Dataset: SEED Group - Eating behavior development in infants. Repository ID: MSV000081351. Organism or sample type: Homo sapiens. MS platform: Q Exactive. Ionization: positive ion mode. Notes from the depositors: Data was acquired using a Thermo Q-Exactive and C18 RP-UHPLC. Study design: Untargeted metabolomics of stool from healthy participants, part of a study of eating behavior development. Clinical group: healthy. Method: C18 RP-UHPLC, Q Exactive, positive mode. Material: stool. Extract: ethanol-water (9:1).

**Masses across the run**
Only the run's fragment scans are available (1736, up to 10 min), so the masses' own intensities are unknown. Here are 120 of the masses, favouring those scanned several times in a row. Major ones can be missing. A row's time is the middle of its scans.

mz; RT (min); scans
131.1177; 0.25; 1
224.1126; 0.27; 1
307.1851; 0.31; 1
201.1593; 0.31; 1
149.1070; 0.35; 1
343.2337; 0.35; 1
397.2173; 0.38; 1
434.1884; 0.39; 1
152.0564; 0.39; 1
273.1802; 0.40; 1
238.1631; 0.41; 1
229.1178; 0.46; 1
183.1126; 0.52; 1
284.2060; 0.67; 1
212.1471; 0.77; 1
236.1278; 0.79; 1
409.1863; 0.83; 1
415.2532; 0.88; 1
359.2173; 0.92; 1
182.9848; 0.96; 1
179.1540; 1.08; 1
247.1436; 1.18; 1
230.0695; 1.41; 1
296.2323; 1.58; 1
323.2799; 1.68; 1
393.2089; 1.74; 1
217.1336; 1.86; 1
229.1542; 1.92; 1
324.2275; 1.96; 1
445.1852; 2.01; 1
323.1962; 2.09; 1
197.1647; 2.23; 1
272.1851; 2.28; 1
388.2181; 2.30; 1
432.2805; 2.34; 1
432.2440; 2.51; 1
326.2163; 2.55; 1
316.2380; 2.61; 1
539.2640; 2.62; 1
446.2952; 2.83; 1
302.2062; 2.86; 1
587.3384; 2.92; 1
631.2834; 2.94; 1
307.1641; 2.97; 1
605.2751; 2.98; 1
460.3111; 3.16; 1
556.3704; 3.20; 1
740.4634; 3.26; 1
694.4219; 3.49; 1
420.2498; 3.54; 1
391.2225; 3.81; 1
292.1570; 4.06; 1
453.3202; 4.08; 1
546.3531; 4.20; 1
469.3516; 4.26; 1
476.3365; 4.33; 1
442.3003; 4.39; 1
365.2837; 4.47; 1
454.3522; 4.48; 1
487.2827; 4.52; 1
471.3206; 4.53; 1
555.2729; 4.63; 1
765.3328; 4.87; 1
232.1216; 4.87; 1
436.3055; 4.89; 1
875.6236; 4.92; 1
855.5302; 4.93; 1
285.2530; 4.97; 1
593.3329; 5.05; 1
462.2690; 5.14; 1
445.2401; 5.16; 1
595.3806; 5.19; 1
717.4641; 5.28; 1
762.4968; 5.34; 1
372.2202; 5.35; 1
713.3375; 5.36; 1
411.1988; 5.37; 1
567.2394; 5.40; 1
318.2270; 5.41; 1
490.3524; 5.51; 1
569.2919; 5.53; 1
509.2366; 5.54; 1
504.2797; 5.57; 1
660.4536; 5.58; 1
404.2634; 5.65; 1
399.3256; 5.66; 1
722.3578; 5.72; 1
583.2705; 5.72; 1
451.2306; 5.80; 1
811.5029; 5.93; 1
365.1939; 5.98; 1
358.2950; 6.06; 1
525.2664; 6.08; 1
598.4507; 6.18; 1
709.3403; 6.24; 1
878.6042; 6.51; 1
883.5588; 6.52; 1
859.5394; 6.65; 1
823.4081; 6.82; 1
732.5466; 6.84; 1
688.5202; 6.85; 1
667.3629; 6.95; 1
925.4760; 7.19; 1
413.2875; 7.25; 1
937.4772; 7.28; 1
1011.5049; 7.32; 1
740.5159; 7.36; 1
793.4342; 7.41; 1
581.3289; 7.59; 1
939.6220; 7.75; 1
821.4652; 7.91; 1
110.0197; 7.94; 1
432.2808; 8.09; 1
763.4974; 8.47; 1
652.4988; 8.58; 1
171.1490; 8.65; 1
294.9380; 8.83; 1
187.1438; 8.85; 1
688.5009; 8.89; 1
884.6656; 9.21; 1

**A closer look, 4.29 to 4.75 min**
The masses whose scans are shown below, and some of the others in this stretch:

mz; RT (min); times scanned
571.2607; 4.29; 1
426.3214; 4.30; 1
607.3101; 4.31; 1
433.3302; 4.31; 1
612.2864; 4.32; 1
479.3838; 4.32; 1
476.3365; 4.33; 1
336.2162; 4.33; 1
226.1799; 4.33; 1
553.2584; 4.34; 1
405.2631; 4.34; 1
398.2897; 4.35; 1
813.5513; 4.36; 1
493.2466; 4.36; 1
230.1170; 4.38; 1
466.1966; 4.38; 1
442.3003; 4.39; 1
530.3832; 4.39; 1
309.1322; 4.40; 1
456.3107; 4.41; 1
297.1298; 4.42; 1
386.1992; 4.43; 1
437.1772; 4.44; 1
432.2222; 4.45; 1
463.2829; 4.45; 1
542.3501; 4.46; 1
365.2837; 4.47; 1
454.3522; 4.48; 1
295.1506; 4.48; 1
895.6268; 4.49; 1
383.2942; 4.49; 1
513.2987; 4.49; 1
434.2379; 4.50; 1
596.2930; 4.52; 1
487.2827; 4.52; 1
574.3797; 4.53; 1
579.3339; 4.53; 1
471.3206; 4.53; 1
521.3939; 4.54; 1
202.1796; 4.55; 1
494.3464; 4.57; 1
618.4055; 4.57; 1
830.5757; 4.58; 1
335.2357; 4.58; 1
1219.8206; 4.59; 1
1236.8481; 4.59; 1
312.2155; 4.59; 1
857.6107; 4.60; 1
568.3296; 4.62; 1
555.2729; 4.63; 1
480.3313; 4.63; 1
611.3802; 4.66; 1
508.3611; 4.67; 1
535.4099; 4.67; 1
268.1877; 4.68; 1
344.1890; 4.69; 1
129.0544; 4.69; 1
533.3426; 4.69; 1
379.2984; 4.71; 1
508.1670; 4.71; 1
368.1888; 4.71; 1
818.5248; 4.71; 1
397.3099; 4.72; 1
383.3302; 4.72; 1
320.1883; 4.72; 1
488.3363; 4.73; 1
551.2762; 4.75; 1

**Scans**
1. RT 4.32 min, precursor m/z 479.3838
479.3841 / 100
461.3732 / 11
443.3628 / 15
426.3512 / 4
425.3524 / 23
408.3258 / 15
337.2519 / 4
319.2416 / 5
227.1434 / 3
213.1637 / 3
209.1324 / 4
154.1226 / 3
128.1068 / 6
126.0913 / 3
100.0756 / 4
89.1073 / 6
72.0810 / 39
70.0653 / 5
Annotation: C28H50N2O4, [M+H]+: Putrescine-CA or an isomer (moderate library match). C1C(O)CCC2(C)C1CC(O)C1C2CC(O)C2(C)C(C(C)CCC(=O)NCCCCN)CCC12.
Peak formulas, by exact mass:
72.0810 C4H10N+
89.1073 C4H13N2+
100.0756 C5H10NO+
126.0913 C7H12NO+
128.1068 C7H14NO+
154.1226 C9H16NO+
209.1324 C16H17+
213.1637 C16H21+
227.1434 C16H19O+
408.3258 C28H42NO+
425.3524 C28H45N2O+ (loss of 3 H2O)
443.3628 C28H47N2O2+ (loss of 2 H2O)
461.3732 C28H49N2O3+ (loss of H2O)
479.3841 precursor

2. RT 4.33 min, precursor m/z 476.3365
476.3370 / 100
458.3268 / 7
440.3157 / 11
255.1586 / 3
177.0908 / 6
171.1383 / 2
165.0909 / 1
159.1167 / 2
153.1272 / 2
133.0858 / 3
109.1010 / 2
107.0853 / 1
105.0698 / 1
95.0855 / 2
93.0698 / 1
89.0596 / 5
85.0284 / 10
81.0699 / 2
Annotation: Ion C28H46NO5+, likely [M+H]+ of C28H45NO5; structure open. Confidence 0.72.
Peak formulas, by exact mass:
81.0699 C6H9+
85.0284 C4H5O2+
93.0698 C7H9+
95.0855 C7H11+
105.0698 C8H9+
107.0853 C8H11+
109.1010 C8H13+
153.1272 C10H17O+
159.1167 C12H15+
165.0909 C10H13O2+
171.1383 C10H19O2+
177.0908 C11H13O2+
255.1586 C14H23O4+
440.3157 C28H42NO3+ (loss of 2 H2O)
458.3268 C28H44NO4+ (loss of H2O)
476.3370 precursor

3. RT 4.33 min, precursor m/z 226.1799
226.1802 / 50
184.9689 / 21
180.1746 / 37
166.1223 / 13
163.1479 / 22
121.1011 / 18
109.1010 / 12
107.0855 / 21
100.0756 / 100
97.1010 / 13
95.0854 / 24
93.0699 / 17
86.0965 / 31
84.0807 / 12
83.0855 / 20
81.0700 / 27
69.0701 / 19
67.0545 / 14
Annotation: Composition C13H24NO2+; not identified further. Confidence 0.97.
Peak formulas, by exact mass:
67.0545 C5H7+ (loss of C8H17NO2)
69.0701 C5H9+ (loss of C8H15NO2)
81.0700 C6H9+ (loss of C7H15NO2)
83.0855 C6H11+ (loss of C7H13NO2)
84.0807 C5H10N+ (loss of C8H14O2)
86.0965 C5H12N+ (loss of C8H12O2)
93.0699 C7H9+ (loss of C6H15NO2)
95.0854 C7H11+ (loss of C6H13NO2)
97.1010 C7H13+ (loss of C6H11NO2)
100.0756 C5H10NO+ (loss of C8H14O)
107.0855 C8H11+ (loss of C5H13NO2)
109.1010 C8H13+ (loss of C5H11NO2)
121.1011 C9H13+ (loss of C4H11NO2)
163.1479 C12H19+ (loss of CH5NO2)
166.1223 C10H16NO+ (loss of C3H8O)
180.1746 C12H22N+ (loss of CH2O2)
226.1802 precursor

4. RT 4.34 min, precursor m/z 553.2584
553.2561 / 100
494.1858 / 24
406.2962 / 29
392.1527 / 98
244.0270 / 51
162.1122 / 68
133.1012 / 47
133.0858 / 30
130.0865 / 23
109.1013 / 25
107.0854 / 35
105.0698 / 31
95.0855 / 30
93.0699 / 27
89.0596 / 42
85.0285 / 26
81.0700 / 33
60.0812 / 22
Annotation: Ion C27H41N2O8S+, likely [M+H]+ of C27H40N2O8S; structure open. Confidence 0.93.
Peak formulas, by exact mass:
60.0812 C3H10N+
81.0700 C6H9+
85.0285 C4H5O2+
93.0699 C7H9+
95.0855 C7H11+
105.0698 C8H9+
107.0854 C8H11+
109.1013 C8H13+
130.0865 C6H12NO2+
162.1122 C7H16NO3+
244.0270 C9H10NO5S+
392.1527 C20H26NO5S+ (loss of C7H15NO3)
406.2962 C24H40NO4+ (loss of C3HNO4S)
494.1858 C24H32NO8S+ (loss of C3H9N)
553.2561 precursor

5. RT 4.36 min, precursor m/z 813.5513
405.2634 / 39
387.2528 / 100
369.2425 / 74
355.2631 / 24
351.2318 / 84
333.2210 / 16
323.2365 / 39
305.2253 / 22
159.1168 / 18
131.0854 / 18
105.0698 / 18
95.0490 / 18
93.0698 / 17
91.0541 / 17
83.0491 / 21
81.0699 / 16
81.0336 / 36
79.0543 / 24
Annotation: Best ion formula, uncertain: C48H77O10+. Confidence 0.63.
Peak formulas, by exact mass:
79.0543 C6H7+
81.0336 C5H5O+
81.0699 C6H9+
83.0491 C5H7O+
91.0541 C7H7+
93.0698 C7H9+
95.0490 C6H7O+
105.0698 C8H9+
131.0854 C10H11+
159.1168 C12H15+
305.2253 C23H29+
323.2365 C23H31O+
333.2210 C24H29O+
351.2318 C24H31O2+
355.2631 C24H35O2+
369.2425 C24H33O3+
387.2528 C24H35O4+
405.2634 C24H37O5+

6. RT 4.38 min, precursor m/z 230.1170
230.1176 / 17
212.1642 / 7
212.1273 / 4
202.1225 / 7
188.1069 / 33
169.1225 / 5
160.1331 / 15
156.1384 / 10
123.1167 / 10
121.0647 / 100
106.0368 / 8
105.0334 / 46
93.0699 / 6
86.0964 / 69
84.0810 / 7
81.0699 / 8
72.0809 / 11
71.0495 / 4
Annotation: Ion C14H16NO2+, likely [M+H]+ of C14H15NO2; structure open. Confidence 0.79.
Peak formulas, by exact mass:
71.0495 C4H7O+ (loss of C10H9NO)
72.0809 C4H10N+ (loss of C10H6O2)
81.0699 C6H9+ (loss of C8H7NO2)
84.0810 C5H10N+ (loss of C9H6O2)
93.0699 C7H9+ (loss of C7H7NO2)
105.0334 C7H5O+ (loss of C7H11NO)
121.0647 C8H9O+ (loss of C6H7NO)
188.1069 C12H14NO+ (loss of C2H2O)
202.1225 C13H16NO+ (loss of CO)
230.1176 precursor

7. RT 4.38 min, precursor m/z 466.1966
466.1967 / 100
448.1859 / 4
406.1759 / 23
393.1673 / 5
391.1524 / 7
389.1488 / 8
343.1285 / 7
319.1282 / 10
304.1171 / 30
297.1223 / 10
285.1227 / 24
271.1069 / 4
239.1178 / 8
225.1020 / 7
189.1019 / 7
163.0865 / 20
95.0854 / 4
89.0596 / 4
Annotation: Ion C25H28N3O6+, likely [M+H]+ of C25H27N3O6; structure open. Confidence 0.96. Class: Tetrapyrroles and derivatives.
Ranked candidates for C25H27N3O6 [M+H]+:
0.29 Uroerythrin, C=CC1=C(C)C(=O)N=C1C=c1[nH]c(=Cc2[nH]c(O)c(C)c2CCC(=O)O)c(CCC(=O)O)c1C
0.25 C=CC1=C(C)C(=Cc2[nH]c(C=C3NC(=O)C(C)=C3CCC(=O)O)c(CCC(=O)O)c2C)NC1=O
0.46 something else
Peak formulas, by exact mass:
95.0854 C7H11+
163.0865 C9H11N2O+
189.1019 C11H13N2O+
225.1020 C14H13N2O+
239.1178 C15H15N2O+
271.1069 C15H15N2O3+ (loss of C10H13NO3)
285.1227 C16H17N2O3+ (loss of C9H11NO3)
297.1223 C17H17N2O3+ (loss of C8H11NO3)
304.1171 C16H18NO5+ (loss of C9H10N2O)
319.1282 C16H19N2O5+ (loss of C9H9NO)
343.1285 C18H19N2O5+ (loss of C7H9NO)
389.1488 C23H21N2O4+ (loss of C2H7NO2)
393.1673 C22H23N3O4+•
406.1759 C23H24N3O4+ (loss of C2H4O2)
448.1859 C25H26N3O5+ (loss of H2O)
466.1967 precursor

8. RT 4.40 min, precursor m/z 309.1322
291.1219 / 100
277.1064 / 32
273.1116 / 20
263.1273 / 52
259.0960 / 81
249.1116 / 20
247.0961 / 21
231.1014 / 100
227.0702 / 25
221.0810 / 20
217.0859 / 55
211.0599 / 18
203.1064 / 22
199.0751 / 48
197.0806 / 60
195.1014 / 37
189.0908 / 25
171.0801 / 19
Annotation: Ion C16H21O6+, likely [M+H]+ of C16H20O6; structure open. Confidence 0.96. Class: Prenol lipids.
Peak formulas, by exact mass:
171.0801 C12H11O+ (loss of C4H10O5)
189.0908 C12H13O2+ (loss of C4H8O4)
195.1014 C11H15O3+ (loss of C5H6O3)
197.0806 C10H13O4+ (loss of C6H8O2)
199.0751 C13H11O2+
203.1064 C13H15O2+ (loss of C3H6O4)
211.0599 C10H11O5+ (loss of C6H10O)
217.0859 C13H13O3+ (loss of C3H8O3)
221.0810 C12H13O4+ (loss of C4H8O2)
227.0702 C14H11O3+
231.1014 C14H15O3+ (loss of C2H6O3)
247.0961 C14H15O4+ (loss of C2H6O2)
249.1116 C14H17O4+ (loss of C2H4O2)
259.0960 C15H15O4+
263.1273 C15H19O4+ (loss of CH2O2)
273.1116 C16H17O4+ (loss of 2 H2O)
277.1064 C15H17O5+ (loss of CH4O)
291.1219 C16H19O5+ (loss of H2O)

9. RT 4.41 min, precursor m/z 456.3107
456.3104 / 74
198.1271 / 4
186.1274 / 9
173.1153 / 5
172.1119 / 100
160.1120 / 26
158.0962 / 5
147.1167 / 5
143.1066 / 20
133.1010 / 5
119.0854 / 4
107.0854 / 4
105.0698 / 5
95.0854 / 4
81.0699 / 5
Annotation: Best ion formula, uncertain: C28H42NO4+. Confidence 0.78.
Peak formulas, by exact mass:
81.0699 C6H9+
95.0854 C7H11+
105.0698 C8H9+
107.0854 C8H11+
119.0854 C9H11+
143.1066 C8H15O2+
147.1167 C11H15+
158.0962 C11H12N+
160.1120 C11H14N+
172.1119 C12H14N+
186.1274 C13H16N+
198.1271 C14H16N+
456.3104 precursor

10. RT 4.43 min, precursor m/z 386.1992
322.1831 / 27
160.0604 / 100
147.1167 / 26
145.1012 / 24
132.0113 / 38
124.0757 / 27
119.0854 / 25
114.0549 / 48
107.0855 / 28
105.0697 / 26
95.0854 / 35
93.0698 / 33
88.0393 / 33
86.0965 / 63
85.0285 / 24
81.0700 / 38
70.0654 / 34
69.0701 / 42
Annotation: Best ion formula, uncertain: C19H32NO5S+. Confidence 0.81.
Peak formulas, by exact mass:
69.0701 C5H9+
70.0654 C4H8N+
81.0700 C6H9+
85.0285 C4H5O2+
86.0965 C5H12N+
88.0393 C3H6NO2+
93.0698 C7H9+
95.0854 C7H11+
105.0697 C8H9+
107.0855 C8H11+
114.0549 C5H8NO2+
119.0854 C9H11+
124.0757 C7H10NO+
132.0113 C4H6NO2S+
145.1012 C11H13+
147.1167 C11H15+
160.0604 C6H10NO4+
322.1831 C18H28NO2S+ (loss of CH2O2 + H2O)

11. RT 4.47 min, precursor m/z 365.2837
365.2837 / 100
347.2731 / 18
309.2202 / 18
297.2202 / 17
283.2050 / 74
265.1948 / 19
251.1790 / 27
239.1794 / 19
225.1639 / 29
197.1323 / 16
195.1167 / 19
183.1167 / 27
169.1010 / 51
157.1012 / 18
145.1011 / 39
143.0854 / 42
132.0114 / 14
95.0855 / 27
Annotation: Composition C26H37O+; not identified further. Confidence 0.99.
Peak formulas, by exact mass:
95.0855 C7H11+
143.0854 C11H11+
145.1011 C11H13+
157.1012 C12H13+
169.1010 C13H13+ (loss of C13H24O)
183.1167 C14H15+ (loss of C12H22O)
195.1167 C15H15+ (loss of C11H22O)
197.1323 C15H17+ (loss of C11H20O)
225.1639 C17H21+ (loss of C9H16O)
239.1794 C18H23+ (loss of C8H14O)
251.1790 C19H23+ (loss of C7H14O)
265.1948 C20H25+ (loss of C6H12O)
283.2050 C20H27O+ (loss of C6H10)
297.2202 C21H29O+ (loss of C5H8)
309.2202 C22H29O+ (loss of C4H8)
347.2731 C26H35+ (loss of H2O)
365.2837 precursor

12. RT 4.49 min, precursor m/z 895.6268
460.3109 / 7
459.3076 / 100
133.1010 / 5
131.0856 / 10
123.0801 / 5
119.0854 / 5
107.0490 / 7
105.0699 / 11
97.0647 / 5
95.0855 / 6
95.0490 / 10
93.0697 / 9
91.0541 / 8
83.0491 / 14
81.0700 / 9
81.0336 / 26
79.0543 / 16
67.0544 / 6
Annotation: By mass alone: 131.0856 C10H11+, 123.0801 C8H11O+, 119.0854 C9H11+, 107.0490 C7H7O+, 105.0699 C8H9+, 97.0647 C6H9O+, 95.0855 C7H11+, 95.0490 C6H7O+, 93.0697 C7H9+, 91.0541 C7H7+, 83.0491 C5H7O+, 81.0700 C6H9+, 81.0336 C5H5O+, 79.0543 C6H7+, 67.0544 C5H7+.

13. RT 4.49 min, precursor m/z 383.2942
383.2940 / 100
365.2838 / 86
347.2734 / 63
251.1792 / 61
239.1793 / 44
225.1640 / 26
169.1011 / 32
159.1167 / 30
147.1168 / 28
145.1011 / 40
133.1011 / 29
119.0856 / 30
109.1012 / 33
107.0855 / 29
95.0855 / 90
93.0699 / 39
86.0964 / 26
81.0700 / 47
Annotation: Precursor ion composition C26H39O2+; no structure assigned.
Peak formulas, by exact mass:
81.0700 C6H9+
93.0699 C7H9+
95.0855 C7H11+
107.0855 C8H11+
109.1012 C8H13+
119.0856 C9H11+
145.1011 C11H13+
147.1168 C11H15+
159.1167 C12H15+
169.1011 C13H13+
225.1640 C17H21+ (loss of C9H18O2)
239.1793 C18H23+ (loss of C8H16O2)
251.1792 C19H23+ (loss of C7H16O2)
347.2734 C26H35+ (loss of 2 H2O)
365.2838 C26H37O+ (loss of H2O)
383.2940 precursor

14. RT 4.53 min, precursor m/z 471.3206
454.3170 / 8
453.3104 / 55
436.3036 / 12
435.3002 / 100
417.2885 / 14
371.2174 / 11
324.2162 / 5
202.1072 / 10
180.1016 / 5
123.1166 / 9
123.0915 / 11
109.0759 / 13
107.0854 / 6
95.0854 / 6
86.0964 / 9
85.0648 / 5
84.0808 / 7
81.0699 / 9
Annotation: Best ion formula, uncertain: C28H43N2O4+. Another ion of the same compound would help confirm this. Confidence 0.72.
Peak formulas, by exact mass:
81.0699 C6H9+
84.0808 C5H10N+
85.0648 C5H9O+
86.0964 C5H12N+
95.0854 C7H11+
107.0854 C8H11+
109.0759 C6H9N2+
123.0915 C7H11N2+
123.1166 C9H15+
180.1016 C10H14NO2+
202.1072 C9H16NO4+
324.2162 C18H30NO4+ (loss of C10H13N)
417.2885 C28H37N2O+ (loss of 3 H2O)
435.3002 C28H39N2O2+ (loss of 2 H2O)
453.3104 C28H41N2O3+ (loss of H2O)

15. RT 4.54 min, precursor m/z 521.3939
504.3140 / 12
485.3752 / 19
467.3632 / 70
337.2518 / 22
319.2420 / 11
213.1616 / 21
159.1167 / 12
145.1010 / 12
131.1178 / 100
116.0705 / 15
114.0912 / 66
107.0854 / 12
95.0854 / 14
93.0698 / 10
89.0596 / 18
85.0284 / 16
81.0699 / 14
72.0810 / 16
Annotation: Ion C30H53N2O5+, likely [M+H]+ of C30H52N2O5; structure open. Confidence 0.83. Class: Steroids and steroid derivatives.
Peak formulas, by exact mass:
72.0810 C4H10N+
81.0699 C6H9+
85.0284 C4H5O2+
93.0698 C7H9+
95.0854 C7H11+
107.0854 C8H11+
114.0912 C6H12NO+
116.0705 C5H10NO2+
131.1178 C6H15N2O+
145.1010 C11H13+
159.1167 C12H15+
467.3632 C30H47N2O2+ (loss of 3 H2O)
485.3752 C30H49N2O3+ (loss of 2 H2O)

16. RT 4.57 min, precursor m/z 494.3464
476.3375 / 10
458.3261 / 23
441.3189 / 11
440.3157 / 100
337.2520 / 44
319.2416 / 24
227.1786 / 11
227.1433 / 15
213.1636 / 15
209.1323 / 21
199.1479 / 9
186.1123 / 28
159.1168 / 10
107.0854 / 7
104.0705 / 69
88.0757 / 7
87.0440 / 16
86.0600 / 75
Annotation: Ion C28H48NO6+, likely [M+H]+ of C28H47NO6; structure open. Confidence 0.97. Class: Steroids and steroid derivatives.
Peak formulas, by exact mass:
86.0600 C4H8NO+
87.0440 C4H7O2+
88.0757 C4H10NO+
104.0705 C4H10NO2+
107.0854 C8H11+
159.1168 C12H15+
186.1123 C9H16NO3+
199.1479 C15H19+
209.1323 C16H17+
213.1636 C16H21+
227.1433 C16H19O+
227.1786 C17H23+
440.3157 C28H42NO3+ (loss of 3 H2O)
458.3261 C28H44NO4+ (loss of 2 H2O)
476.3375 C28H46NO5+ (loss of H2O)

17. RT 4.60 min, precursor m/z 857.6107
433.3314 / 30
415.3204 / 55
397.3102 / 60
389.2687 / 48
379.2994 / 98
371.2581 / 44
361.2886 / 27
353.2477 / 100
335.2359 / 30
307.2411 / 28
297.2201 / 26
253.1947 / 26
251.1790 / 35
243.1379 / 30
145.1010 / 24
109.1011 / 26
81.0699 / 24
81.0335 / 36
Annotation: By mass alone: 145.1010 C11H13+, 109.1011 C8H13+, 81.0699 C6H9+, 81.0335 C5H5O+.

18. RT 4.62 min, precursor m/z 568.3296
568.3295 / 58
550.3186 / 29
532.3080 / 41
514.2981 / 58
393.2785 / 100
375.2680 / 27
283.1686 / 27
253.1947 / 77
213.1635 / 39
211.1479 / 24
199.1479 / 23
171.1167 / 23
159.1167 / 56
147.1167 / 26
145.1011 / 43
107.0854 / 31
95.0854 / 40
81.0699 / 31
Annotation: Composition C30H50NO7S+; not identified further. Confidence 0.93.
Peak formulas, by exact mass:
81.0699 C6H9+
95.0854 C7H11+
107.0854 C8H11+
145.1011 C11H13+
147.1167 C11H15+
159.1167 C12H15+
171.1167 C13H15+
199.1479 C15H19+
211.1479 C16H19+
213.1635 C16H21+
253.1947 C19H25+
283.1686 C19H23O2+
375.2680 C27H35O+
393.2785 C27H37O2+
514.2981 C30H44NO4S+ (loss of 3 H2O)
532.3080 C30H46NO5S+ (loss of 2 H2O)
550.3186 C30H48NO6S+ (loss of H2O)
568.3295 precursor

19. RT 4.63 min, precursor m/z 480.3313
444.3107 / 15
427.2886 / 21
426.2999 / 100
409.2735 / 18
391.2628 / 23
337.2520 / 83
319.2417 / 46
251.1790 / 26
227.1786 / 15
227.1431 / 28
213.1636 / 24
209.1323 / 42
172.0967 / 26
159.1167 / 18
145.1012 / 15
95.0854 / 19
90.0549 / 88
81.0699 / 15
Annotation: Composition C27H46NO6+; not identified further. Confidence 1.00. Class: Steroids and steroid derivatives.
Peak formulas, by exact mass:
81.0699 C6H9+
90.0549 C3H8NO2+
95.0854 C7H11+
145.1012 C11H13+
159.1167 C12H15+
172.0967 C8H14NO3+
209.1323 C16H17+
213.1636 C16H21+
227.1431 C16H19O+
227.1786 C17H23+
251.1790 C19H23+
319.2417 C24H31+
337.2520 C24H33O+
391.2628 C27H35O2+
409.2735 C27H37O3+
426.2999 C27H40NO3+ (loss of 3 H2O)
444.3107 C27H42NO4+ (loss of 2 H2O)

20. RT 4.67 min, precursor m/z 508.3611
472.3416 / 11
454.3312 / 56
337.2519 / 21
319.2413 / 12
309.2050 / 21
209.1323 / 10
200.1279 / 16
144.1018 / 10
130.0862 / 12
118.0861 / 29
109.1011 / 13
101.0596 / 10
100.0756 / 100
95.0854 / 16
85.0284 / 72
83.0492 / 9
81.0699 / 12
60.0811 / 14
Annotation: Fragments are those of a acylcarnitine. Mass fits CAR 22:4;O2, C29H49NO6, as [M+H]+.
Peak formulas, by exact mass:
60.0811 C3H10N+
81.0699 C6H9+
83.0492 C5H7O+
85.0284 C4H5O2+
95.0854 C7H11+
100.0756 C5H10NO+
101.0596 C5H9O2+
109.1011 C8H13+
118.0861 C5H12NO2+
130.0862 C6H12NO2+
144.1018 C7H14NO2+
200.1279 C10H18NO3+
209.1323 C16H17+
309.2050 C18H29O4+ (loss of C11H21NO2)
454.3312 C29H44NO3+ (loss of 3 H2O)
472.3416 C29H46NO4+ (loss of 2 H2O)

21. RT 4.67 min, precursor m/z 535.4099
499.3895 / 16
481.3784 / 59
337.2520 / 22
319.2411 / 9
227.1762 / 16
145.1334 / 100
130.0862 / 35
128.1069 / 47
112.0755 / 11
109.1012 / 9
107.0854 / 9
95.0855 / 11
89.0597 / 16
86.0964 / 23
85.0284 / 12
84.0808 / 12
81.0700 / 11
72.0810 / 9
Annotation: Ion C31H55N2O5+, likely [M+H]+ of C31H54N2O5; structure open. Confidence 0.80. Class: Steroids and steroid derivatives.
Peak formulas, by exact mass:
72.0810 C4H10N+
81.0700 C6H9+
84.0808 C5H10N+
85.0284 C4H5O2+
86.0964 C5H12N+
95.0855 C7H11+
107.0854 C8H11+
109.1012 C8H13+
112.0755 C6H10NO+
128.1069 C7H14NO+
130.0862 C6H12NO2+
145.1334 C7H17N2O+
227.1762 C12H23N2O2+
481.3784 C31H49N2O2+ (loss of 3 H2O)
499.3895 C31H51N2O3+ (loss of 2 H2O)

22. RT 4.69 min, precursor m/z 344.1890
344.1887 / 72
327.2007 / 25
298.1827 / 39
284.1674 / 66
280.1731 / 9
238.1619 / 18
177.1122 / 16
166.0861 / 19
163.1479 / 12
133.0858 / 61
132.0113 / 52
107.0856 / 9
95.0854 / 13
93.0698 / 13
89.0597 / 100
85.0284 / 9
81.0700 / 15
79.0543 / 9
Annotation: Best ion formula, uncertain: C17H30NO4S+. Confidence 0.89. Class: Carboxylic acids and derivatives. This scan alone may not settle the call.
Peak formulas, by exact mass:
79.0543 C6H7+
81.0700 C6H9+
85.0284 C4H5O2+
93.0698 C7H9+
95.0854 C7H11+
107.0856 C8H11+
132.0113 C4H6NO2S+
163.1479 C12H19+ (loss of C5H11NO4S)
166.0861 C9H12NO2+ (loss of C8H18O2S)
238.1619 C14H24NS+ (loss of C3H6O4)
280.1731 C16H26NOS+ (loss of CH2O2 + H2O)
284.1674 C15H26NO2S+ (loss of C2H4O2)
298.1827 C16H28NO2S+ (loss of CH2O2)
344.1887 precursor

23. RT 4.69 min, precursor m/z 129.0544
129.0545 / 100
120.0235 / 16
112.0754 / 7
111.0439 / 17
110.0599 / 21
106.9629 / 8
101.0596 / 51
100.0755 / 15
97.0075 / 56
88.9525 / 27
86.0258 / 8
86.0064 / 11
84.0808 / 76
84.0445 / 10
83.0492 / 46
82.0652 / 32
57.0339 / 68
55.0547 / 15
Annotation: Precursor loses H2O to 111.0439, CO to 101.0596, CH2O2 to 83.0492, C2H2O3 to 55.0547. By mass alone: 111.0439 C6H7O2+, 101.0596 C5H9O2+, 84.0445 C4H6NO+, 83.0492 C5H7O+, 57.0339 C3H5O+, 55.0547 C4H7+.

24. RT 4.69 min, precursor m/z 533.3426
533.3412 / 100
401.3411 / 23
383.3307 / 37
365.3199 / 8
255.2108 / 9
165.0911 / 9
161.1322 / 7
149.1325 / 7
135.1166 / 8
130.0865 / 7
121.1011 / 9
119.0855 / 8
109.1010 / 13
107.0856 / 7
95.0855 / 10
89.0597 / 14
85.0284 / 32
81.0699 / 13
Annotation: By mass alone: 165.0911 C10H13O2+, 161.1322 C12H17+, 149.1325 C11H17+, 135.1166 C10H15+, 130.0865 C6H12NO2+, 121.1011 C9H13+, 119.0855 C9H11+, 109.1010 C8H13+, 107.0856 C8H11+, 95.0855 C7H11+, 89.0597 C4H9O2+, 85.0284 C4H5O2+, 81.0699 C6H9+. Often a marker: 89.0597 (polyethylene glycol unit); isomers are possible.

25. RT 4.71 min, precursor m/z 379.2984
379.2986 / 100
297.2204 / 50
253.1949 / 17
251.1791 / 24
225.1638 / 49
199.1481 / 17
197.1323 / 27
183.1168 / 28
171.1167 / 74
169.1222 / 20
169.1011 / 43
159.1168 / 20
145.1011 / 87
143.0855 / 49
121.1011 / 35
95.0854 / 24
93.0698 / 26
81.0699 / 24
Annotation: The ion is best explained as C27H39O+.
Peak formulas, by exact mass:
81.0699 C6H9+
93.0698 C7H9+
95.0854 C7H11+
121.1011 C9H13+
143.0855 C11H11+
145.1011 C11H13+
159.1168 C12H15+
169.1011 C13H13+
171.1167 C13H15+
183.1168 C14H15+ (loss of C13H24O)
197.1323 C15H17+ (loss of C12H22O)
199.1481 C15H19+ (loss of C12H20O)
225.1638 C17H21+ (loss of C10H18O)
251.1791 C19H23+ (loss of C8H16O)
253.1949 C19H25+ (loss of C8H14O)
297.2204 C21H29O+ (loss of C6H10)
379.2986 precursor

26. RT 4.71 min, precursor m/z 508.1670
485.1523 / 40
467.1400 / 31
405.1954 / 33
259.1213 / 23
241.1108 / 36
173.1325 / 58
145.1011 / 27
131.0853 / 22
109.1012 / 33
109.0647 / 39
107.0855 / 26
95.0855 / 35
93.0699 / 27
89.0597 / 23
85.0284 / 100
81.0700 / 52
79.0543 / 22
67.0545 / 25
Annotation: By mass alone: 173.1325 C13H17+, 145.1011 C11H13+, 131.0853 C10H11+, 109.1012 C8H13+, 109.0647 C7H9O+, 107.0855 C8H11+, 95.0855 C7H11+, 93.0699 C7H9+, 89.0597 C4H9O2+, 85.0284 C4H5O2+, 81.0700 C6H9+, 79.0543 C6H7+, 67.0545 C5H7+. Often a marker: 89.0597 (polyethylene glycol unit); isomers are possible.

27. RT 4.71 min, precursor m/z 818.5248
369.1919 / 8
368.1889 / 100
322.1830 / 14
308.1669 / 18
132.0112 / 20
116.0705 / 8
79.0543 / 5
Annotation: Best ion formula, uncertain: C42H76NO14+. Another ion of the same compound would help confirm this.

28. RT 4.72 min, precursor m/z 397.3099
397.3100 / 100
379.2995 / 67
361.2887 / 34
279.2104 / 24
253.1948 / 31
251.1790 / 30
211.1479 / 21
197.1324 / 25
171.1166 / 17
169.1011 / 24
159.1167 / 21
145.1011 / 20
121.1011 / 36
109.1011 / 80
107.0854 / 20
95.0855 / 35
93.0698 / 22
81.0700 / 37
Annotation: Composition C27H41O2+; not identified further. Confidence 1.00. Class: Steroids and steroid derivatives.
Peak formulas, by exact mass:
81.0700 C6H9+
93.0698 C7H9+
95.0855 C7H11+
107.0854 C8H11+
109.1011 C8H13+
121.1011 C9H13+
145.1011 C11H13+
159.1167 C12H15+
169.1011 C13H13+
171.1166 C13H15+
197.1324 C15H17+
211.1479 C16H19+ (loss of C11H22O2)
251.1790 C19H23+ (loss of C8H18O2)
253.1948 C19H25+ (loss of C8H16O2)
279.2104 C21H27+ (loss of C6H14O2)
361.2887 C27H37+ (loss of 2 H2O)
379.2995 C27H39O+ (loss of H2O)
397.3100 precursor

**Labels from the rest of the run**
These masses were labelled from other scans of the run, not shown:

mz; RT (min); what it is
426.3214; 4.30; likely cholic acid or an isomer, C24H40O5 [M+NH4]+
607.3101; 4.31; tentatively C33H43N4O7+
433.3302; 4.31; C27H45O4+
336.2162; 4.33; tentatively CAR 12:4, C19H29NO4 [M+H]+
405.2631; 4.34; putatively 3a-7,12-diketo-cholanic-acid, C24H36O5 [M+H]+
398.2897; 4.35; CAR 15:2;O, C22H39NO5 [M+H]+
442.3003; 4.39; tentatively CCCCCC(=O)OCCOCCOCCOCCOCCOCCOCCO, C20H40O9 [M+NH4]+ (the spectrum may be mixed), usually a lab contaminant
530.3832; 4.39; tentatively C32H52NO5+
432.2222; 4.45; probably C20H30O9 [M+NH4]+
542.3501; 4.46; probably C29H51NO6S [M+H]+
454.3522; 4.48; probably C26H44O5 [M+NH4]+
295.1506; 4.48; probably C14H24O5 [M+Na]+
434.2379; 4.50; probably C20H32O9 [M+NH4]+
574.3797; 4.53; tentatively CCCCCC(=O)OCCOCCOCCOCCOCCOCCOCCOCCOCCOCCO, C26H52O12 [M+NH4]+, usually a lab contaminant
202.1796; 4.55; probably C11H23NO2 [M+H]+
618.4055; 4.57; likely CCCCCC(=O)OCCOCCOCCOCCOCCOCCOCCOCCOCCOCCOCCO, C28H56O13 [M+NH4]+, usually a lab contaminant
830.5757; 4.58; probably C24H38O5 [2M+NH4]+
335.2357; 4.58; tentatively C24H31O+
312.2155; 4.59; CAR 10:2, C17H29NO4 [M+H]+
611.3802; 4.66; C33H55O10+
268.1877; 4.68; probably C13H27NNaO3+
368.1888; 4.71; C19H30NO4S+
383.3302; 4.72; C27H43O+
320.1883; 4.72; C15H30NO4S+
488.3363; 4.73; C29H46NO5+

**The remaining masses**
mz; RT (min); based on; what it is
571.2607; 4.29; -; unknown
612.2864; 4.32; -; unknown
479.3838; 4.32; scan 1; tentatively Putrescine-CA or an isomer, C28H50N2O4 [M+H]+
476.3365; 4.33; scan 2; probably C28H45NO5 [M+H]+
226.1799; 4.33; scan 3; C13H24NO2+
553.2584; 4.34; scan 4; probably C27H40N2O8S [M+H]+
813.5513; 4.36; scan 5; tentatively C48H77O10+
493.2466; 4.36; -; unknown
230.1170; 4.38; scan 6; probably C14H15NO2 [M+H]+
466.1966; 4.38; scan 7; probably C25H27N3O6 [M+H]+
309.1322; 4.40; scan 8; probably C16H20O6 [M+H]+
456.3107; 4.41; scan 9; tentatively C28H42NO4+
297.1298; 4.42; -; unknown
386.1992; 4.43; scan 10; tentatively C19H32NO5S+
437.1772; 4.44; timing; probably [M+Na]+ of the molecule that gives 432.2222 (C20H30O9)
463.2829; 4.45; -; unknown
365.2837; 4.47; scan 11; C26H37O+
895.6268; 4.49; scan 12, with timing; probably [2M+Na]+ of the molecule that gives 454.3522 (C26H44O5)
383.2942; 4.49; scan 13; C26H39O2+
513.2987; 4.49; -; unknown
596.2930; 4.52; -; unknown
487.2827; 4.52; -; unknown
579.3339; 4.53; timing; probably [M+Na]+ of the molecule that gives 574.3797 (tentatively CCCCCC(=O)OCCOCCOCCOCCOCCOCCOCCOCCOCCOCCO), usually a lab contaminant
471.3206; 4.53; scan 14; tentatively C28H43N2O4+
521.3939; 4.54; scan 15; probably C30H52N2O5 [M+H]+
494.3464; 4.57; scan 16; probably C28H47NO6 [M+H]+
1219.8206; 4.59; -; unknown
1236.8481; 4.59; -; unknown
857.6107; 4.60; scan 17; unknown
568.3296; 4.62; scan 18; C30H50NO7S+
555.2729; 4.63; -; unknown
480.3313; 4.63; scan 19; C27H46NO6+
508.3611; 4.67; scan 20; CAR 22:4;O2, C29H49NO6 [M+H]+
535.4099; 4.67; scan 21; probably C31H54N2O5 [M+H]+
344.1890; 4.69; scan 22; tentatively C17H30NO4S+
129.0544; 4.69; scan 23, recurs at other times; unknown (perhaps background, or a peak's tail)
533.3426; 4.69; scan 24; unknown
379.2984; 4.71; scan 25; C27H39O+
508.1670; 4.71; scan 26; unknown
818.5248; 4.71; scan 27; tentatively C42H76NO14+
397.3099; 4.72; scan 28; C27H41O2+
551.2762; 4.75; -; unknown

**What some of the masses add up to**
- At 4.45 min, 2 masses probably come from one molecule, C20H30O9: 432.2222 [M+NH4]+ and 437.1772 [M+Na]+.
- At 4.48 min, 2 masses probably come from one molecule, C26H44O5: 454.3522 [M+NH4]+ and 895.6268 [2M+Na]+.
- At 4.53 min, 2 masses probably come from one molecule, tentatively CCCCCC(=O)OCCOCCOCCOCCOCCOCCOCCOCCOCCOCCO (C26H52O12), usually a lab contaminant: 574.3797 [M+NH4]+ and 579.3339 [M+Na]+.